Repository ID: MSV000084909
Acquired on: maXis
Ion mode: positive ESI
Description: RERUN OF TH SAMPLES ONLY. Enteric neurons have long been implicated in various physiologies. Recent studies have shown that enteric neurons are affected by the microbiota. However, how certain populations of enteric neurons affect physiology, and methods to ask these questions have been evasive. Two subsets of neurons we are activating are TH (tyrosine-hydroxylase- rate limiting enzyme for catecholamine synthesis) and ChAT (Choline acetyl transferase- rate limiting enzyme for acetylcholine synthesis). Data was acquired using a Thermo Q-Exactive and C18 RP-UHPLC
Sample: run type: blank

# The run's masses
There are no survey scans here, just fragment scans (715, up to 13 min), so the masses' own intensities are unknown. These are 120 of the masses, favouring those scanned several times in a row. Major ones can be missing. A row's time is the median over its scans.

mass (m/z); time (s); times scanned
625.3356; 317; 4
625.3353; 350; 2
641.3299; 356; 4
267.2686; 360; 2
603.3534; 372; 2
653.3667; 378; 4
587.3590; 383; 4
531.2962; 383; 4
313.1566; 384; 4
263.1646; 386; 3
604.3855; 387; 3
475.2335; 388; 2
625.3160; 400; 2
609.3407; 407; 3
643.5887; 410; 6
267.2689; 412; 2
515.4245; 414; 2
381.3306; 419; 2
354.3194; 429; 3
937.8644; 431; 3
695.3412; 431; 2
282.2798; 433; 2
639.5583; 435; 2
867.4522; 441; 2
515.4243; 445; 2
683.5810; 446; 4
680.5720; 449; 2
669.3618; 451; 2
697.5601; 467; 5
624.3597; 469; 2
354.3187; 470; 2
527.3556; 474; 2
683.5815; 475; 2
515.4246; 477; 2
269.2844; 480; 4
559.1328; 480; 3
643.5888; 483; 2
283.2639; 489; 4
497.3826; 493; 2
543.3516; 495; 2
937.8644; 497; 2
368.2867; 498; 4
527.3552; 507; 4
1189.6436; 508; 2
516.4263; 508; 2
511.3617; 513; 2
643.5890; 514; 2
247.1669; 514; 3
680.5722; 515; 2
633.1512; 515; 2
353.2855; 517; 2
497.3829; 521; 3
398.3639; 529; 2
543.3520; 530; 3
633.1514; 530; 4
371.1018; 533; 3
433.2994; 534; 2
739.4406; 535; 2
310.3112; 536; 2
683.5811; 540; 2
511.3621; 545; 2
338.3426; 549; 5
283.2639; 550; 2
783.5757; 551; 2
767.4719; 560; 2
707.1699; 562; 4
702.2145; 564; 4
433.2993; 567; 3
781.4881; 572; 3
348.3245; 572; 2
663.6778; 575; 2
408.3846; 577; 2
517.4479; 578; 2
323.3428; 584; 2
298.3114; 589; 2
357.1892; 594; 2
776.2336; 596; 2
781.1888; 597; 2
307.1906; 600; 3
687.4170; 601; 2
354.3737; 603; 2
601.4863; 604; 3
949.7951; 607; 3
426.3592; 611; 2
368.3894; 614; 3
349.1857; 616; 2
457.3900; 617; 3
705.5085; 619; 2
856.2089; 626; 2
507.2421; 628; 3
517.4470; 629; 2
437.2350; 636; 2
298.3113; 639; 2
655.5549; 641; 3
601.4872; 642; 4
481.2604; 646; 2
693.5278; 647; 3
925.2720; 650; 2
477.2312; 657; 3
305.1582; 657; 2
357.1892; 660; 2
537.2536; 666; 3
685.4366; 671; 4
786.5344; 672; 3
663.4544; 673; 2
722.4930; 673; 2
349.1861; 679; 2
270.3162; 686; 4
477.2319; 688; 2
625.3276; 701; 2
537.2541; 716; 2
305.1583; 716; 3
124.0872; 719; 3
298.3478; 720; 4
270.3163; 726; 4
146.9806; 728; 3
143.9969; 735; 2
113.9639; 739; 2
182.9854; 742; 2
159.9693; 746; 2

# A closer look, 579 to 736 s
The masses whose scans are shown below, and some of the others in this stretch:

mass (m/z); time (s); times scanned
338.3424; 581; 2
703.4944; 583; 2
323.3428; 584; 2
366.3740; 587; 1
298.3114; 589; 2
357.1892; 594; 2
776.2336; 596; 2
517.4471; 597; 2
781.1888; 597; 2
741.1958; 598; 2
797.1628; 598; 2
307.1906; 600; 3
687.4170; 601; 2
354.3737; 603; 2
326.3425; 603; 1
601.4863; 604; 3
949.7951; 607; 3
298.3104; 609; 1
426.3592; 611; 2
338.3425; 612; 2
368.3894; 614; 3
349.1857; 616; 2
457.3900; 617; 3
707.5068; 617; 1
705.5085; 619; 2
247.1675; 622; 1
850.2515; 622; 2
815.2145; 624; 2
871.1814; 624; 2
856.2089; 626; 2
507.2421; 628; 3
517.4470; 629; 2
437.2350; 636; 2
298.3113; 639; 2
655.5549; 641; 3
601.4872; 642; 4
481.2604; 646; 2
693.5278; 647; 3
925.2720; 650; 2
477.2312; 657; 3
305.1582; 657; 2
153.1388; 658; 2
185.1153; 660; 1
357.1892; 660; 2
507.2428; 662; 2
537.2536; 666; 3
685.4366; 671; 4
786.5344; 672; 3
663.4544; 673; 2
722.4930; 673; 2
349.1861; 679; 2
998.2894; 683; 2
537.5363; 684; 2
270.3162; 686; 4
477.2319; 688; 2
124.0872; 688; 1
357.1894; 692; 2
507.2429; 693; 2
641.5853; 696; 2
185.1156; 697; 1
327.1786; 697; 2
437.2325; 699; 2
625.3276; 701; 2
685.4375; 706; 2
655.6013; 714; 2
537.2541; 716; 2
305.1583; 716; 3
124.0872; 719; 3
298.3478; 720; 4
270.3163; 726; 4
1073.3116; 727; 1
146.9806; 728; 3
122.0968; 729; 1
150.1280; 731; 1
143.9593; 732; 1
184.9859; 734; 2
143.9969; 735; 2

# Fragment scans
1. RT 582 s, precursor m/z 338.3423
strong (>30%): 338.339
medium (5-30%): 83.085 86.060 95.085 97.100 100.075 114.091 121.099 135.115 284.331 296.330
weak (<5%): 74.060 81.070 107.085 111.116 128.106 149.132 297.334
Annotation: C22H44NO+; most likely C22H43NO as [M+H]+. No structure assigned. Confidence 0.85.
Peak assignments:
- 74.060: C3H8NO+
- 81.070: C6H9+
- 83.085: C6H11+
- 86.060: C4H8NO+
- 95.085: C7H11+
- 97.100: C7H13+
- 100.075: C5H10NO+
- 107.085: C8H11+
- 111.116: C8H15+
- 114.091: C6H12NO+
- 121.099: C9H13+
- 128.106: C7H14NO+
- 135.115: C10H15+
- 149.132: C11H17+
- 284.331: C19H42N+ (C3H2O lost)
- 296.330: C20H42N+ (C2H2O lost)
- 338.339: C22H44NO+ (precursor)

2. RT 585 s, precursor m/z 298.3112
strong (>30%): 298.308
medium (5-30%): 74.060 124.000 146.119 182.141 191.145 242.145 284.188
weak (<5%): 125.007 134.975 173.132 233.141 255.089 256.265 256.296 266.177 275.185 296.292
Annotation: Best ion formula, uncertain: C19H40NO+. This scan alone may not settle the call.

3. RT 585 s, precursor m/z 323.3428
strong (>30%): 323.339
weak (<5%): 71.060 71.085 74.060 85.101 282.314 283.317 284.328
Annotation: Best ion formula, uncertain: C21H43N2+. Confidence 0.61.
Peak assignments:
- 71.060: C3H7N2+
- 71.085: C5H11+
- 85.101: C6H13+
- 282.314: C19H40N+ (C2H3N lost)
- 284.328: C19H42N+ (C2HN lost)
- 323.339: C21H43N2+ (precursor)

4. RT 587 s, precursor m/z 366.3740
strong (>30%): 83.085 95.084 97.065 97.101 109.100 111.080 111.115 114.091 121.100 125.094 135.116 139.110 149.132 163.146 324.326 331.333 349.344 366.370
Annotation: A weak lead: FA 24:1 amide, C24H47NO, [M+H]+. Confidence 0.53.
Peak assignments:
- 83.085: C6H11+
- 95.084: C7H11+
- 97.065: C6H9O+
- 97.101: C7H13+
- 109.100: C8H13+
- 111.080: C7H11O+
- 111.115: C8H15+
- 114.091: C6H12NO+
- 121.100: C9H13+
- 125.094: C8H13O+
- 135.116: C10H15+
- 139.110: C9H15O+
- 149.132: C11H17+
- 163.146: C12H19+
- 324.326: C21H42NO+ (C3H6 lost)
- 331.333: C24H43+ (H2O + NH3 lost)
- 349.344: C24H45O+ (NH3 lost)
- 366.370: C24H48NO+ (precursor)

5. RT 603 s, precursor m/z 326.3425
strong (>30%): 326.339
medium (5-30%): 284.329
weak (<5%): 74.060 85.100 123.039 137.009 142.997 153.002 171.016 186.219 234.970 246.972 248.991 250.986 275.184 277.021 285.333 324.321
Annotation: Best ion formula, uncertain: C21H44NO+.

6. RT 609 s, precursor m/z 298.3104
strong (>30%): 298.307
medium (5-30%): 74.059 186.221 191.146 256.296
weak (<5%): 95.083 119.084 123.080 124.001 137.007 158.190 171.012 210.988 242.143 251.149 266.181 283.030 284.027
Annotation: Best ion formula, uncertain: C19H40NO+.

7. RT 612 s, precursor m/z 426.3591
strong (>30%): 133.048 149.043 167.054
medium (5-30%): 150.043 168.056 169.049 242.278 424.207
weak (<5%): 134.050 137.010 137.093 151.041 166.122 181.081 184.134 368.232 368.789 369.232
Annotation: Reads as siloxane background ion. Confidence 0.95.

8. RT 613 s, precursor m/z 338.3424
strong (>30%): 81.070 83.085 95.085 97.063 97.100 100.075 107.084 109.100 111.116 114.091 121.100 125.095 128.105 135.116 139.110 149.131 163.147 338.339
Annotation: A weak lead: FA 22:1 amide, C22H43NO, [M+H]+. Confidence 0.50.
Peak assignments:
- 81.070: C6H9+
- 83.085: C6H11+
- 95.085: C7H11+
- 97.063: C6H9O+
- 97.100: C7H13+
- 100.075: C5H10NO+
- 107.084: C8H11+
- 109.100: C8H13+
- 111.116: C8H15+
- 114.091: C6H12NO+
- 121.100: C9H13+
- 125.095: C8H13O+
- 128.105: C7H14NO+
- 135.116: C10H15+
- 139.110: C9H15O+
- 149.131: C11H17+
- 163.147: C12H19+
- 338.339: C22H44NO+ (precursor)

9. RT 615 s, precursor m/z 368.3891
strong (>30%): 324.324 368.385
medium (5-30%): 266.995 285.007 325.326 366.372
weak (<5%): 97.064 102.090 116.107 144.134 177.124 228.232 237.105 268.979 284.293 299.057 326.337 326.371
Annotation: Best ion formula, uncertain: C24H50NO+. This scan alone may not settle the call. Confidence 0.76.
Peak assignments:
- 97.064: C6H9O+
- 102.090: C5H12NO+
- 116.107: C6H14NO+
- 228.232: C14H30NO+
- 284.293: C18H38NO+ (C6H12 lost)
- 324.324: C21H42NO+ (C3H8 lost)
- 326.337: C21H44NO+ (C3H6 lost)
- 368.385: C24H50NO+ (precursor)

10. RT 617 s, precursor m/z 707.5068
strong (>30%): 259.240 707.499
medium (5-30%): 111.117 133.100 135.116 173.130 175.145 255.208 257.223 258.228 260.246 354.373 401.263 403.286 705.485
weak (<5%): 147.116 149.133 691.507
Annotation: C45H69O6+; most likely C45H68O6 as [M+H]+. No structure assigned. What was isolated is the M+2 isotope of that ion. Confidence 0.72.

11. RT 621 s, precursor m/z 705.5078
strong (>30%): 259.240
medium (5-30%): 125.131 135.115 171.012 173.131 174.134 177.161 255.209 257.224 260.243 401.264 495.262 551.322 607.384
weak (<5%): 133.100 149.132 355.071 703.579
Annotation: C45H69O6+; most likely C45H68O6 as [M+H]+. No structure assigned. Confidence 0.86. Likely class: Prenol lipids. This scan alone may not settle the call.
Peak assignments:
- 125.131: C9H17+
- 133.100: C10H13+
- 135.115: C10H15+
- 149.132: C11H17+
- 173.131: C13H17+
- 177.161: C13H21+
- 255.209: C19H27+
- 257.224: C19H29+
- 259.240: C19H31+
- 401.264: C25H37O4+
Candidates for C45H68O6 [M+H]+, with the chance of each:
- CC(C)c1ccc2c(c1)CCC1C(C)(C(=O)OCC(CO)(CO)COC(=O)C3(C)CCCC4(C)C5CCC(C(C)C)C=C5CCC34)CCCC21C (in silico) 0.06
- CC(C)C1=CC2=CCC3C(C)(C(=O)OCCOCCOCOC(=O)C4(C)CCCC5(C)C6CCC(C(C)C)=CC6=CCC45)CCCC3(C)C2CC1 0.04
- not listed 0.90

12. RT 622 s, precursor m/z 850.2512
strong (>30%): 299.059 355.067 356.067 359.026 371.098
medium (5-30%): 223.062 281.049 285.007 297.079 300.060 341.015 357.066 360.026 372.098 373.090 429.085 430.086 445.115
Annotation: Reads as siloxane background ion. Confidence 0.95.

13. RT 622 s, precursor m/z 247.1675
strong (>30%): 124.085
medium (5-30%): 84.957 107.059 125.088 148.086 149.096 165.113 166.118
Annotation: Best ion formula, uncertain: C12H19N6+. Confidence 0.74.
Peak assignments:
- 107.059: C6H7N2+
- 124.085: C6H10N3+
- 148.086: C8H10N3+ (C4H9N3 lost)
- 165.113: C8H13N4+ (C4H6N2 lost)

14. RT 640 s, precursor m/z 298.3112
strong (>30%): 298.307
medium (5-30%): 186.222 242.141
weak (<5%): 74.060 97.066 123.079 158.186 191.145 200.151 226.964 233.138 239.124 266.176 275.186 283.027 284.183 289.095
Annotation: Best ion formula, uncertain: C19H40NO+. This scan alone may not settle the call.

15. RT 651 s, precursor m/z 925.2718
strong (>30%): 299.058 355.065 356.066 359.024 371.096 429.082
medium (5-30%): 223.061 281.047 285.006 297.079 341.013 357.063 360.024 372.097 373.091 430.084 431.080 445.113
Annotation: Reads as siloxane background ion. Confidence 0.95.

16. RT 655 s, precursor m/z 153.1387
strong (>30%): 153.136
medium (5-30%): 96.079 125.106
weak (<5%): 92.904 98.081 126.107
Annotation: Composition C9H17N2+; not identified further. Confidence 1.00.
Peak assignments:
- 96.079: C6H10N+ (C3H7N lost)
- 125.106: C7H13N2+ (C2H4 lost)
- 153.136: C9H17N2+ (precursor)

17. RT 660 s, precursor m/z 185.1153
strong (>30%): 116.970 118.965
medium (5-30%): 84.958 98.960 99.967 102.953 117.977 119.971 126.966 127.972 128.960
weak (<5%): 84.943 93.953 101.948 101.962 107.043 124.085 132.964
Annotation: Reads as inorganic or metal-containing ion. Confidence 0.80.

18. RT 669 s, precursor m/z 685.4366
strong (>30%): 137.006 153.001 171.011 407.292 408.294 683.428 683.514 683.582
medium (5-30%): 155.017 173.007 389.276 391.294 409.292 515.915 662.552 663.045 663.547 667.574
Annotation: Composition C42H63NaO4P+; not identified further. Another ion of the same compound would help confirm this.

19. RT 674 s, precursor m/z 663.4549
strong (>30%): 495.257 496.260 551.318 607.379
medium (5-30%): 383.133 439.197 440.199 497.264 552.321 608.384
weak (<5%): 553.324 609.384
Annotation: Composition C42H64O4P+; not identified further. This scan alone may not settle the call. Much of the strong signal is not assigned to this ion.

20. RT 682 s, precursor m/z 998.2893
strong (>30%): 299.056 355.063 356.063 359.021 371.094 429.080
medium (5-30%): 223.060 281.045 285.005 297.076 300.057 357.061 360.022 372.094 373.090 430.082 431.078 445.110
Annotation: Reads as siloxane background ion. This scan alone may not settle the call. Confidence 0.93.

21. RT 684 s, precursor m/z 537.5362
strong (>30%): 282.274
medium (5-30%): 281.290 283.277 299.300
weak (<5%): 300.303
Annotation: Composition C34H69N2O2+; not identified further. This scan alone may not settle the call. Much of the strong signal is not assigned to this ion.

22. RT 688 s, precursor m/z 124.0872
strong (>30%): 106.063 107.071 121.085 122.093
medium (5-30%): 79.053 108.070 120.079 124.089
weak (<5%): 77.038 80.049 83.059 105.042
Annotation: Best ion formula, uncertain: C6H10N3+. This scan alone may not settle the call. Much of the strong signal is not assigned to this ion.

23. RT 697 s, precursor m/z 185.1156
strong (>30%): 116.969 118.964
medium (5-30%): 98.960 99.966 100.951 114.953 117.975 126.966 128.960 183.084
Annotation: Reads as inorganic or metal-containing ion. Confidence 0.80.

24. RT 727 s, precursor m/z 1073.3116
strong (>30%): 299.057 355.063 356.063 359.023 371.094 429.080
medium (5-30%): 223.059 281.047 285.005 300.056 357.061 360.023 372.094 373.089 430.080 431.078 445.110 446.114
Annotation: Reads as siloxane background ion. Confidence 0.95.

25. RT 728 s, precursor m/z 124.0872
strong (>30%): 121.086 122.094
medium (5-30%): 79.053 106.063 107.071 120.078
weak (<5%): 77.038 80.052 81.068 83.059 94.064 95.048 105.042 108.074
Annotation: Best ion formula, uncertain: C6H10N3+. This scan alone may not settle the call. Much of the strong signal is not assigned to this ion.

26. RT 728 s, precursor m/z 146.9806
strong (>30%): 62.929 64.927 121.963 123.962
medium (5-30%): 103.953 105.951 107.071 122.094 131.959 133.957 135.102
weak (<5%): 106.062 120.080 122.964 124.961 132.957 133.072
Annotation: Reads as inorganic or metal-containing ion. Confidence 0.80.

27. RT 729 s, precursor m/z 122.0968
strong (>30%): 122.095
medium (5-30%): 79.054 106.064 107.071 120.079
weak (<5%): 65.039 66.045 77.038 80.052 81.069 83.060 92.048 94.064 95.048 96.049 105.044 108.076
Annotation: C8H12N+; most likely C8H11N as [M+H]+. No structure assigned. Confidence 0.89.
Peak assignments:
- 77.038: C6H5+ (C2H7N lost)
- 79.054: C6H7+ (C2H5N lost)
- 81.069: C6H9+ (C2H3N lost)
- 92.048: C6H6N+ (C2H6 lost)
- 94.064: C6H8N+ (C2H4 lost)
- 106.064: C7H8N+ (CH4 lost)
- 122.095: C8H12N+ (precursor)
Candidates for C8H11N [M+H]+, with the chance of each:
- 2,4,6-Trimethylpyridine, Cc1cc(C)nc(C)c1 0.11
- 3,5-Xylidine, Cc1cc(C)cc(N)c1 0.04
- 2,3-Xylidine, Cc1cccc(N)c1C 0.03
- 2,4-Dimethylaniline, Cc1ccc(N)c(C)c1 0.03
- not listed 0.79

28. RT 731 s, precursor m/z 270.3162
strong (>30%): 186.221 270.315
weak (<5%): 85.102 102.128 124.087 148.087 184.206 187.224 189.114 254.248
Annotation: Composition C18H40N+; not identified further. Confidence 1.00. Likely class: Organonitrogen compounds.
Peak assignments:
- 102.128: C6H16N+
- 184.206: C12H26N+ (C6H14 lost)
- 186.221: C12H28N+ (C6H12 lost)
- 270.315: C18H40N+ (precursor)

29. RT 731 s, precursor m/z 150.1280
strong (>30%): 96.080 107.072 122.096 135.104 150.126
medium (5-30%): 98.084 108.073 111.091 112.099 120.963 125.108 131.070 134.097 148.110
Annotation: Composition C10H16N+; not identified further. Confidence 1.00.
Peak assignments:
- 96.080: C6H10N+ (C4H6 lost)
- 122.096: C8H12N+ (C2H4 lost)
- 134.097: C9H12N+ (CH4 lost)
- 150.126: C10H16N+ (precursor)

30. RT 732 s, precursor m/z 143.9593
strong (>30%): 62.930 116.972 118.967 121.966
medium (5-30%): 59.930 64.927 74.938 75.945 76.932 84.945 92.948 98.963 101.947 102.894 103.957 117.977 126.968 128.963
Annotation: Reads as inorganic or metal-containing ion. Confidence 0.80.

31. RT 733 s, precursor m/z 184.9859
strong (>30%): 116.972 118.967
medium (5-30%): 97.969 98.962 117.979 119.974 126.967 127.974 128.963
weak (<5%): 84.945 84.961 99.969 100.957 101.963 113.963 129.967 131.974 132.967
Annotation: Reads as inorganic or metal-containing ion. Confidence 0.80.

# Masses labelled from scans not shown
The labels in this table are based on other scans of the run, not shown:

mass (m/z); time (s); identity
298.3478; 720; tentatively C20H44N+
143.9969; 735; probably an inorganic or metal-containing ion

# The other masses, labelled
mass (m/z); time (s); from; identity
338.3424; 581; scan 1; probably C22H43NO [M+H]+
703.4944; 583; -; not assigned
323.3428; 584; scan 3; tentatively C21H43N2+
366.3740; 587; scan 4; tentatively FA 24:1 amide, C24H47NO [M+H]+, usually a lab contaminant
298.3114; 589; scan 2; tentatively C19H40NO+
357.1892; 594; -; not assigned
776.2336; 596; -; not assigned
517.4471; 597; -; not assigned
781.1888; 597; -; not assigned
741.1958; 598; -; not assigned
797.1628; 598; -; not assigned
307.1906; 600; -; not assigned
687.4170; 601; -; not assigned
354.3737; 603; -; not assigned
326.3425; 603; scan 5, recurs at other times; tentatively C21H44NO+ (perhaps background, or a peak's tail)
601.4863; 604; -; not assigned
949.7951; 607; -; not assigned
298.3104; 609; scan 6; tentatively C19H40NO+
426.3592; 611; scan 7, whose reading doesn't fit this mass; not assigned
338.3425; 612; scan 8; tentatively FA 22:1 amide, C22H43NO [M+H]+, usually a lab contaminant
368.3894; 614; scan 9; tentatively C24H50NO+
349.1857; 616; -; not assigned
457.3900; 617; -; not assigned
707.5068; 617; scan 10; perhaps an isotope peak of C45H69O6+
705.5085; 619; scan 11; probably C45H68O6 [M+H]+
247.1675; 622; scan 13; tentatively C12H19N6+
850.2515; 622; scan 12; probably a siloxane background ion
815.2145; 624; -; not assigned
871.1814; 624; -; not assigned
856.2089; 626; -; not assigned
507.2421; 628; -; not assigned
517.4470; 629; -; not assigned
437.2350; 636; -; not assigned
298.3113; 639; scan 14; tentatively C19H40NO+
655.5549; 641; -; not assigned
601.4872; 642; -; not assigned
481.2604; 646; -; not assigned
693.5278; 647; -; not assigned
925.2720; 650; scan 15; probably a siloxane background ion
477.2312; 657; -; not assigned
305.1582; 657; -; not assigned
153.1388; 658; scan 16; C9H17N2+
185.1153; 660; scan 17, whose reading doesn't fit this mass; not assigned
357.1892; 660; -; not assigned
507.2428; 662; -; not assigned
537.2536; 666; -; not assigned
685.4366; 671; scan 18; probably C42H63NaO4P+
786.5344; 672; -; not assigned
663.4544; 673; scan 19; probably C42H64O4P+ (the spectrum may be mixed)
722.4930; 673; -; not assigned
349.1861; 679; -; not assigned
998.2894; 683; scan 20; probably a siloxane background ion
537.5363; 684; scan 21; probably C34H69N2O2+ (the spectrum may be mixed)
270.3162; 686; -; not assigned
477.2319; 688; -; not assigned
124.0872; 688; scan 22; tentatively C6H10N3+ (the spectrum may be mixed)
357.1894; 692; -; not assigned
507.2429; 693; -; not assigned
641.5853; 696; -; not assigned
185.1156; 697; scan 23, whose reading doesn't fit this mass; not assigned
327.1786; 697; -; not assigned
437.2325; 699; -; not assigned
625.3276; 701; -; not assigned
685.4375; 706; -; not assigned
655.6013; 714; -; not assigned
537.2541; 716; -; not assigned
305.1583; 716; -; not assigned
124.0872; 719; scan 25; tentatively C6H10N3+ (the spectrum may be mixed)
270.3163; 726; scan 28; C18H40N+
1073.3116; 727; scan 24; probably a siloxane background ion
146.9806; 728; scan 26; probably an inorganic or metal-containing ion
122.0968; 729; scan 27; probably C8H11N [M+H]+
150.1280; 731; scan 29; C10H16N+
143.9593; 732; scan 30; probably an inorganic or metal-containing ion
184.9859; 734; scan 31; probably an inorganic or metal-containing ion